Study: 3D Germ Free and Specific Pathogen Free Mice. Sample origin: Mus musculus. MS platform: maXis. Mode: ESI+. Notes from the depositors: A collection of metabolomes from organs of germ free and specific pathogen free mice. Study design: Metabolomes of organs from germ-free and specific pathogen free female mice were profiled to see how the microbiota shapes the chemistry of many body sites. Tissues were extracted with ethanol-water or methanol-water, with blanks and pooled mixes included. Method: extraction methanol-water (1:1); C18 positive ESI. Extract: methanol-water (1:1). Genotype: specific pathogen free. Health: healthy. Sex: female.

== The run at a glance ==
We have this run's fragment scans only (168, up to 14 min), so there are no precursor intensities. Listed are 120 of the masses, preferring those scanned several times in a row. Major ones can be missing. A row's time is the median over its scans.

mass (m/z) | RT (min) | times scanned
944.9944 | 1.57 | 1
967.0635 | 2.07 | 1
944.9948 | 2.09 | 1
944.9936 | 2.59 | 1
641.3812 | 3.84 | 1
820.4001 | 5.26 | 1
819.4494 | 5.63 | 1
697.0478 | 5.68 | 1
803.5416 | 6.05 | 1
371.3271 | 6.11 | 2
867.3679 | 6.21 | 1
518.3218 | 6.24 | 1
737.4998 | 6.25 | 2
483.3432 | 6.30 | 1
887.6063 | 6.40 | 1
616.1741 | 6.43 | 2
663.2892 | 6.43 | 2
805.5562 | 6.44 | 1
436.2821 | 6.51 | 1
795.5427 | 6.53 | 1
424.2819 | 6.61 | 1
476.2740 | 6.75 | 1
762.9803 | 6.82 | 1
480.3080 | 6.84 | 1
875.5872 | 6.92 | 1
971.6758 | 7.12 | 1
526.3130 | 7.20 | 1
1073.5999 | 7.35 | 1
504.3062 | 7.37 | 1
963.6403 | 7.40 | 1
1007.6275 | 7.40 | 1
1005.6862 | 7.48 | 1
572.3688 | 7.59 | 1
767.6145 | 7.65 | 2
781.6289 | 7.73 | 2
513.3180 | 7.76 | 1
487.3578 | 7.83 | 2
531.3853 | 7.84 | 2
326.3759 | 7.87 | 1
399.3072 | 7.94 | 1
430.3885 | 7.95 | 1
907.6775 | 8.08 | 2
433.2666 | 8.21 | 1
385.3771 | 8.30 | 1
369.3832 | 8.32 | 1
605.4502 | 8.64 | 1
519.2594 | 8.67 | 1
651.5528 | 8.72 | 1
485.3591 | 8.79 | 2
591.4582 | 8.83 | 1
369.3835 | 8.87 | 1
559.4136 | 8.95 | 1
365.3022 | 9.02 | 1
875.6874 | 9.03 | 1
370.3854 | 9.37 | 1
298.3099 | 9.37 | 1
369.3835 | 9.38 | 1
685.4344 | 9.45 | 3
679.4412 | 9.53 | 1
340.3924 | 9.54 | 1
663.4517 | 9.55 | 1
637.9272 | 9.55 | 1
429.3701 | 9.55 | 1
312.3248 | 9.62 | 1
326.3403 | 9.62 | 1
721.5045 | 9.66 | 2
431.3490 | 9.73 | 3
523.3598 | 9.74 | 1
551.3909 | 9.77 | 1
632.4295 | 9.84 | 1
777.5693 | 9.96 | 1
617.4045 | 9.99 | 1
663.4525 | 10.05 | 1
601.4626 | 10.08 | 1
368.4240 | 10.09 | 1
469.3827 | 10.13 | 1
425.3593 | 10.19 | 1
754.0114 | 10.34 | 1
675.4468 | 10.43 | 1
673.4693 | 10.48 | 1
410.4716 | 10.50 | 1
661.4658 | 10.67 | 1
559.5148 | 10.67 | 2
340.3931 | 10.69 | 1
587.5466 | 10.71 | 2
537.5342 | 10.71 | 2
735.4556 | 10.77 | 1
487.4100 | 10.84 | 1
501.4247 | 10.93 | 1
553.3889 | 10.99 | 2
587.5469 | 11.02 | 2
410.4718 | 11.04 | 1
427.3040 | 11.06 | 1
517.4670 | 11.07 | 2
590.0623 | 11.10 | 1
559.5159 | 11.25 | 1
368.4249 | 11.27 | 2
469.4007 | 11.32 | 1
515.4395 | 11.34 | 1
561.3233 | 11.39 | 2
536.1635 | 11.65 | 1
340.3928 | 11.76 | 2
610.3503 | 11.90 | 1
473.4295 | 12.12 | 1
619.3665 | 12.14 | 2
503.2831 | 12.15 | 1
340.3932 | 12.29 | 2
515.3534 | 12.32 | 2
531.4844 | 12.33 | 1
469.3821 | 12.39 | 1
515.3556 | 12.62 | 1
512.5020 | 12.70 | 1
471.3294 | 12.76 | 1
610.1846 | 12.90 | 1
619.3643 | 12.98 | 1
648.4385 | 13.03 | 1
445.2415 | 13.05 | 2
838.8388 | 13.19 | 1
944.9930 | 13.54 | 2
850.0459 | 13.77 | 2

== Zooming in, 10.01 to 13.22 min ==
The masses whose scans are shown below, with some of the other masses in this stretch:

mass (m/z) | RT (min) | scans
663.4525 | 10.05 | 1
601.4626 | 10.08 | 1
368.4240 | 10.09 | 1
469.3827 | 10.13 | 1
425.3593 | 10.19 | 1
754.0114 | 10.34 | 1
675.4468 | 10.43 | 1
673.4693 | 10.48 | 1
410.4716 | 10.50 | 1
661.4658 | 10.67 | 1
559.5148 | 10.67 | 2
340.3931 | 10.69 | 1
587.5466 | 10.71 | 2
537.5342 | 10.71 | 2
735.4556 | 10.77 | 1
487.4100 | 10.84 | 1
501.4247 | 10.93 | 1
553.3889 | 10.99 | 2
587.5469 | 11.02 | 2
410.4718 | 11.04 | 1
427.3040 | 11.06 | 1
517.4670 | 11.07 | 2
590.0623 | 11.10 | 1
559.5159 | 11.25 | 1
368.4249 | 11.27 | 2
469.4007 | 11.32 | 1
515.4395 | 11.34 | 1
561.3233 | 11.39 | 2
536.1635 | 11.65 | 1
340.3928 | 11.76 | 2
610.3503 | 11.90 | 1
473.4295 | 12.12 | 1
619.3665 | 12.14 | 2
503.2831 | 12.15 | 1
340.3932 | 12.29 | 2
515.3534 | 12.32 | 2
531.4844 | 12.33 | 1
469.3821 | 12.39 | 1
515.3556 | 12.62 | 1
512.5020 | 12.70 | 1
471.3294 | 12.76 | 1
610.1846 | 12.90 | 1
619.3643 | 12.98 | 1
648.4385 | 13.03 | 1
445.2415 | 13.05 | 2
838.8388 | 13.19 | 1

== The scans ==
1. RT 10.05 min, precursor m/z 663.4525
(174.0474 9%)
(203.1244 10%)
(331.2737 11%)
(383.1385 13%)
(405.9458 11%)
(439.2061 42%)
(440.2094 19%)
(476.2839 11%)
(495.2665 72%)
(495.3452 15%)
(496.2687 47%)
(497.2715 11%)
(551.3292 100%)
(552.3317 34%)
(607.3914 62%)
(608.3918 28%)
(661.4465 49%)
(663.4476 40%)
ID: [M+H]+ of C42H63O4P; probably Tris(2,4-di-tert-butylphenyl)phosphate, CC(C)(C)c1ccc(OP(=O)(Oc2ccc(C(C)(C)C)cc2C(C)(C)C)Oc2ccc(C(C)(C)C)cc2C(C)(C)C)c(C(C)(C)C)c1 or a near isomer. A better scan would help confirm this.
Assigned peaks: 383.1385 C22H24O4P+; 495.2665 C30H40O4P+; 551.3292 C34H48O4P+; 607.3914 C38H56O4P+; 663.4476 C42H64O4P+ (precursor)
Ranked candidates for C42H63O4P [M+H]+: Tris(2,4-di-tert-butylphenyl)phosphate, CC(C)(C)c1ccc(OP(=O)(Oc2ccc(C(C)(C)C)cc2C(C)(C)C)Oc2ccc(C(C)(C)C)cc2C(C)(C)C)c(C(C)(C)C)c1: 0.19; tris(2,6-ditert-butylphenyl) phosphate, CC(C)(C)c1cccc(C(C)(C)C)c1OP(=O)(Oc1c(C(C)(C)C)cccc1C(C)(C)C)Oc1c(C(C)(C)C)cccc1C(C)(C)C: 0.03; none of these: 0.78

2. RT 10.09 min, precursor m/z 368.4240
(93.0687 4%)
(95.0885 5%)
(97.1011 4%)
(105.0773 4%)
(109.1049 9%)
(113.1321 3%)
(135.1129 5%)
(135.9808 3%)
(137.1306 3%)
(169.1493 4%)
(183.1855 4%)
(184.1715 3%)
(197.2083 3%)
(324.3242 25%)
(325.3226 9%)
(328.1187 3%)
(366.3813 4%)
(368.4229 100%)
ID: Best ion formula, uncertain: C25H54N+. A better scan would help confirm this.

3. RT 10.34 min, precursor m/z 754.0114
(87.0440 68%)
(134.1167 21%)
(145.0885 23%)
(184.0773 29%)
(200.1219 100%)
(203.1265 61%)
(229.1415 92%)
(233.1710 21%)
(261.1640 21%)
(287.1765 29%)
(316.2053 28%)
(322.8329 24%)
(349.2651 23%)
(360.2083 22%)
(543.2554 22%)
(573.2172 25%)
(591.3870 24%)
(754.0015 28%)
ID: Low-mass fragments fit 134.1167 C6H16NO2+, 87.0440 C4H7O2+. No confident formula. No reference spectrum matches.

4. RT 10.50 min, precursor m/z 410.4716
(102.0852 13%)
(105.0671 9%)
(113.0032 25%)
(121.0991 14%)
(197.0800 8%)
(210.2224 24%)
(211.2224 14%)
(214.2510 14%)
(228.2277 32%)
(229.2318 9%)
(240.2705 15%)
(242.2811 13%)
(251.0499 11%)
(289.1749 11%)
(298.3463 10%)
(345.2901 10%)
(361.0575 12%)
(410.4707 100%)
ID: Best ion formula, uncertain: C28H60N+.

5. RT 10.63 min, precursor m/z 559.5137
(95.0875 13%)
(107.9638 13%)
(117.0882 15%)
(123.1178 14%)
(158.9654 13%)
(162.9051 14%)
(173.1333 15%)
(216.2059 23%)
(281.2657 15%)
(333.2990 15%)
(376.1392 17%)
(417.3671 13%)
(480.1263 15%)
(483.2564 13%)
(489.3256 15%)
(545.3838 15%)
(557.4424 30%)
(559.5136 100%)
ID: Best ion formula, uncertain: C34H68N2NaO2+. This ion alone may not settle the call.

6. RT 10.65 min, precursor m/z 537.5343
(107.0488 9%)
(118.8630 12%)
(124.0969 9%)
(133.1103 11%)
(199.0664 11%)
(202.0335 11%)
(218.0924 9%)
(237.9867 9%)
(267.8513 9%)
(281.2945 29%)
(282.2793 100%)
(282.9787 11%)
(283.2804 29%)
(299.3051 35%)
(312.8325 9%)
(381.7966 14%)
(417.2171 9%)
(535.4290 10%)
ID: Best ion formula, uncertain: C34H69N2O2+.
Assigned peaks: 107.0488 C7H7O+; 281.2945 C18H37N2+; 282.2793 C18H36NO+; 299.3051 C18H39N2O+
Ranked candidates for C34H68N2O2 [M+H]+: N-[2-(hexadecanoylamino)ethyl]hexadecanamide, CCCCCCCCCCCCCCCC(=O)NCCNC(=O)CCCCCCCCCCCCCCC: 0.29; 2-hexyl-N-[2-(2-hexyldecanoylamino)ethyl]decanamide, CCCCCCCCC(CCCCCC)C(=O)NCCNC(=O)C(CCCCCC)CCCCCCCC: 0.06; none of these: 0.65

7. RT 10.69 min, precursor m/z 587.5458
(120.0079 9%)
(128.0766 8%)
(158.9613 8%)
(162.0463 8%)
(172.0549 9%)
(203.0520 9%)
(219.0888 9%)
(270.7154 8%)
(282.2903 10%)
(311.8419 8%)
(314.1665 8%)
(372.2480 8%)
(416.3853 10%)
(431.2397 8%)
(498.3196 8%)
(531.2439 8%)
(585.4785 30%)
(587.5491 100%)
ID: Best ion formula, uncertain: C36H72N2NaO2+. This ion alone may not settle the call.

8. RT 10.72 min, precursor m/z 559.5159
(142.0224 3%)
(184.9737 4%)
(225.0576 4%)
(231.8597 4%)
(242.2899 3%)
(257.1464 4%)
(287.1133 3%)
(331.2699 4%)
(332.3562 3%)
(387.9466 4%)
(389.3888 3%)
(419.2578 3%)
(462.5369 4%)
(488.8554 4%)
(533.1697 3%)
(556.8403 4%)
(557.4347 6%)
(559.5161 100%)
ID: Best ion formula, uncertain: C34H68N2NaO2+. This ion alone may not settle the call.

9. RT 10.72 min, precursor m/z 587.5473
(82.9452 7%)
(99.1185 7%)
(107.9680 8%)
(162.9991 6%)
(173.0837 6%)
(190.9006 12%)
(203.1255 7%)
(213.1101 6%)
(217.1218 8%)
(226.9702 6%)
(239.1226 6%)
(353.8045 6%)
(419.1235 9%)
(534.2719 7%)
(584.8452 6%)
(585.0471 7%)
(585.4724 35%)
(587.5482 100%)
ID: Best ion formula, uncertain: C36H72N2NaO2+. This ion alone may not settle the call.

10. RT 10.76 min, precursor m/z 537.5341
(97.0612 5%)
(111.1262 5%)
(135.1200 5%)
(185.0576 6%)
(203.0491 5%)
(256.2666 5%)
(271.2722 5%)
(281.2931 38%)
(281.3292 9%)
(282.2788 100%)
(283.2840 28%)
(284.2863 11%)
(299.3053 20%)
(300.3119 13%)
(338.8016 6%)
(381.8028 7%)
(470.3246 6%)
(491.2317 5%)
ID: Likely formula C34H68N2O2 ([M+H]+, ion C34H69N2O2+). A better scan would help confirm this.
Assigned peaks: 282.2788 C18H36NO+; 299.3053 C18H39N2O+
Ranked candidates for C34H68N2O2 [M+H]+: N-[2-(hexadecanoylamino)ethyl]hexadecanamide, CCCCCCCCCCCCCCCC(=O)NCCNC(=O)CCCCCCCCCCCCCCC: 0.28; 2-hexyl-N-[2-(2-hexyldecanoylamino)ethyl]decanamide, CCCCCCCCC(CCCCCC)C(=O)NCCNC(=O)C(CCCCCC)CCCCCCCC: 0.03; none of these: 0.69

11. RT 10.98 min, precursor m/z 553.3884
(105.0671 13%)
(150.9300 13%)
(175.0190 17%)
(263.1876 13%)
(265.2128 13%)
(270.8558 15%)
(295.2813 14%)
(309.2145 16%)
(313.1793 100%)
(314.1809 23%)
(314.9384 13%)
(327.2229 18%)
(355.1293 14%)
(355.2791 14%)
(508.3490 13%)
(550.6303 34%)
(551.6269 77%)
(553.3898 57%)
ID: Best ion formula, uncertain: C33H54NaO5+. A better scan would help confirm this. Much of the strong signal is not assigned to this ion.

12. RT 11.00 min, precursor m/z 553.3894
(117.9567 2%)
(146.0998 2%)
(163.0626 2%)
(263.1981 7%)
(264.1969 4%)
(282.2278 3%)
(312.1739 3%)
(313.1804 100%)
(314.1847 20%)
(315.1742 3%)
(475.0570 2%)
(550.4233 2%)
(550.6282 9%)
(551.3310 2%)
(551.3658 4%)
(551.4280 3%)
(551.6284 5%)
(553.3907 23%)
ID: Best ion formula, uncertain: C30H58NaO5S+.
Assigned peaks: 263.1981 C15H28NaO2+; 313.1804 C15H30NaO3S+; 553.3907 C30H58NaO5S+ (precursor)
Ranked candidates for C30H58O5S [M+Na]+: Didodecyl 3,3'-sulphinylbispropionate, CCCCCCCCCCCCOC(=O)CC[S+]([O-])CCC(=O)OCCCCCCCCCCCC: 0.48; none of these: 0.52

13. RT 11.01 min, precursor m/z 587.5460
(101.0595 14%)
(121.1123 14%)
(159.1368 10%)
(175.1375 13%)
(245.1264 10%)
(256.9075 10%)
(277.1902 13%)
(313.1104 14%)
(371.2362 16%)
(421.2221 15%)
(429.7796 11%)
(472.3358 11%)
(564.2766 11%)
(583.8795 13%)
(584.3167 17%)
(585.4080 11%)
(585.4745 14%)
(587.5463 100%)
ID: Best ion formula, uncertain: C36H72N2NaO2+. This ion alone may not settle the call.

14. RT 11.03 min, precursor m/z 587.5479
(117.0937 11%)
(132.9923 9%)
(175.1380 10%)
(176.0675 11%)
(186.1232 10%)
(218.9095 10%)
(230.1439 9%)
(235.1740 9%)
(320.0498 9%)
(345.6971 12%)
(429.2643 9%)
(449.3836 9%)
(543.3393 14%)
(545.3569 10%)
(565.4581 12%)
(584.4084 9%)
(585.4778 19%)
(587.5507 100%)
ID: Best ion formula, uncertain: C36H72N2NaO2+. This ion alone may not settle the call.

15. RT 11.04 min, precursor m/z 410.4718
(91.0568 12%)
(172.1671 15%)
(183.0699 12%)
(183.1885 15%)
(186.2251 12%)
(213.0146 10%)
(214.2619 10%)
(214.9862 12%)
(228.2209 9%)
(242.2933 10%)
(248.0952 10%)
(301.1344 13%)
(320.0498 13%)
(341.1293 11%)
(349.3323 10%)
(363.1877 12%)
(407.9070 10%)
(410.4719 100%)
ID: Best ion formula, uncertain: C28H60N+. Much of the strong signal is not assigned to this ion.

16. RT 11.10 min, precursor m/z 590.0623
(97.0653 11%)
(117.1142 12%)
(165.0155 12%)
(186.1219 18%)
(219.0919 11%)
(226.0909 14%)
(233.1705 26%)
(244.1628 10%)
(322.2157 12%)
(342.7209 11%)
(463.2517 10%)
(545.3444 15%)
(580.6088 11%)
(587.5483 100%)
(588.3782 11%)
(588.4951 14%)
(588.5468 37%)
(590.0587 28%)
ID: Low-mass fragments fit 117.1142 C4H13N4+, 97.0653 C6H9O+. No confident formula. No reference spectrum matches.

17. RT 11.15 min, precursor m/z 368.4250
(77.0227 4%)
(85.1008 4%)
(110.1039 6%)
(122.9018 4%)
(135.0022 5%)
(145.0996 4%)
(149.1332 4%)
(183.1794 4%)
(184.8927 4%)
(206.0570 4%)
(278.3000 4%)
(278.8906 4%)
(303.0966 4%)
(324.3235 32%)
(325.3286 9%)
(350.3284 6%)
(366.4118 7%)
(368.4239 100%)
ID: Best ion formula, uncertain: C25H54N+.

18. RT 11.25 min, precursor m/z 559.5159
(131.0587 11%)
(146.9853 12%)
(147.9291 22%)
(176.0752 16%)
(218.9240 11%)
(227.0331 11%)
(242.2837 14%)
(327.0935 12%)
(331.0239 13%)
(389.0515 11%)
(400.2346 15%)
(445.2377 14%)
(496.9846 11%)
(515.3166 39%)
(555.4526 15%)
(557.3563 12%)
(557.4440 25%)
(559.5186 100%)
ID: Best ion formula, uncertain: C34H68N2NaO2+. This ion alone may not settle the call. Much of the strong signal is not assigned to this ion.

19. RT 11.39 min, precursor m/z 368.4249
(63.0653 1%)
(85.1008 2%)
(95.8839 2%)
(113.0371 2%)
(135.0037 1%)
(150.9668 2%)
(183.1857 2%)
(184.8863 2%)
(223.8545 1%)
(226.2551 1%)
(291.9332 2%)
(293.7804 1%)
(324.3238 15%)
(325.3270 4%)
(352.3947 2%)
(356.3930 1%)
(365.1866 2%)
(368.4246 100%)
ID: Best ion formula, uncertain: C25H54N+. A better scan would help confirm this.

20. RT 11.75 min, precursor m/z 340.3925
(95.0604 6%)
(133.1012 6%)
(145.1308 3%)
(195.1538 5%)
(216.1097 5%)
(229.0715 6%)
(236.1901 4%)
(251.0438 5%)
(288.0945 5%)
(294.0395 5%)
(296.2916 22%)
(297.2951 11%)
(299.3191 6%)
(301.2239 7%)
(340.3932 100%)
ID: Low-mass fragments fit 133.1012 C10H13+, 95.0604 C5H7N2+. No confident formula. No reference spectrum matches.

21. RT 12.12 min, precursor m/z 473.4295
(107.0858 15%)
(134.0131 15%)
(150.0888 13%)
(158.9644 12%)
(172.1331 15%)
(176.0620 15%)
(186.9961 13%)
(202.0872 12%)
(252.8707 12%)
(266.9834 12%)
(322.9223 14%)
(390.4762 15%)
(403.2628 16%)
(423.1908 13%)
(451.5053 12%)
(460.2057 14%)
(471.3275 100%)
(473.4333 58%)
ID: Low-mass fragments fit 107.0858 C8H11+. No confident formula. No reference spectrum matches.

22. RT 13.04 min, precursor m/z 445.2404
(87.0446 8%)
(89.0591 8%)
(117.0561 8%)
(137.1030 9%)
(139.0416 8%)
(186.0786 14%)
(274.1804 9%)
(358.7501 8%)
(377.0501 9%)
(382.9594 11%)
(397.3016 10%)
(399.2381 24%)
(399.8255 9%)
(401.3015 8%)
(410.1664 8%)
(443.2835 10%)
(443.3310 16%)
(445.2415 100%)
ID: Low-mass fragments fit 89.0591 C4H9O2+, 87.0446 C4H7O2+. Commonly read as 89.0591 (polyethylene glycol unit), though other structures fit. No confident formula. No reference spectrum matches.

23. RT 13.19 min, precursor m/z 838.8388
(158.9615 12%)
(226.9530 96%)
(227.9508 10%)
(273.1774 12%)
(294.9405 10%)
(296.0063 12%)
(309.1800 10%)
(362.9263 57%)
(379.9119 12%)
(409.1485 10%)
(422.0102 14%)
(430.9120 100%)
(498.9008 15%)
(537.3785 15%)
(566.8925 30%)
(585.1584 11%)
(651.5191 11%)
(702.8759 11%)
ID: Reads as salt cluster ion. A better scan would help confirm this.

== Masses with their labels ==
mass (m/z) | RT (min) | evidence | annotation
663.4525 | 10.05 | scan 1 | likely Tris(2,4-di-tert-butylphenyl)phosphate or an isomer, C42H63O4P [M+H]+, usually a lab contaminant
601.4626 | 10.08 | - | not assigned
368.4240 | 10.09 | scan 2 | tentatively C25H54N+
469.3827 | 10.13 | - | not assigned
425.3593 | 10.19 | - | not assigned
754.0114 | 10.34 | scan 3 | not assigned
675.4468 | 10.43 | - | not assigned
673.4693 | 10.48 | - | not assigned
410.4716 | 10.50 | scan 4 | tentatively C28H60N+
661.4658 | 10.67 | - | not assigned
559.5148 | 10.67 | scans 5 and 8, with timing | probably [M+Na]+ of the molecule that gives 537.5342 (C34H68N2O2)
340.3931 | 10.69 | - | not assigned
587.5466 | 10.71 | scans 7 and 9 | tentatively C36H72N2NaO2+
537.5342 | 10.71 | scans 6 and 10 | probably C34H68N2O2 [M+H]+
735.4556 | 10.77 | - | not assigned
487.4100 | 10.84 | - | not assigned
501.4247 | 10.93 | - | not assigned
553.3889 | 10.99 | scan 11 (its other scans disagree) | tentatively C33H54NaO5+ (the spectrum may be mixed)
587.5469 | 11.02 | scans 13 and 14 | tentatively C36H72N2NaO2+
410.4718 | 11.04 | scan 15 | tentatively C28H60N+ (the spectrum may be mixed)
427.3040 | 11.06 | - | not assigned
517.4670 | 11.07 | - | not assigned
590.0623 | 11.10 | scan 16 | not assigned
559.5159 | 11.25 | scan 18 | tentatively C34H68N2NaO2+ (the spectrum may be mixed)
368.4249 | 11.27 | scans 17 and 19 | tentatively C25H54N+
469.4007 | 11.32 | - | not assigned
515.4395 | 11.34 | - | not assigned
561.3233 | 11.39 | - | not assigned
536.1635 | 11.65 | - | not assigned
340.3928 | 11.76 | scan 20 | not assigned
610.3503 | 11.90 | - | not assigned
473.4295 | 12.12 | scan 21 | not assigned
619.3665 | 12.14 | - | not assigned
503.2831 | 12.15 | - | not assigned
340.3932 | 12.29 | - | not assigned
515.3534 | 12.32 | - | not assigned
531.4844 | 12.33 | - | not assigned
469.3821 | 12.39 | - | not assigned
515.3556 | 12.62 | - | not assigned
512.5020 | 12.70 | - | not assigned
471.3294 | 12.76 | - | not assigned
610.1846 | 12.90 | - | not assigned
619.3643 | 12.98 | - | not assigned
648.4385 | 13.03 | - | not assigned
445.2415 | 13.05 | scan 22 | not assigned
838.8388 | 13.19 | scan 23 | probably a salt cluster ion

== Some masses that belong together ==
- At 10.71 min, 2 masses probably come from one molecule, C34H68N2O2: 537.5342 [M+H]+ and 559.5148 [M+Na]+.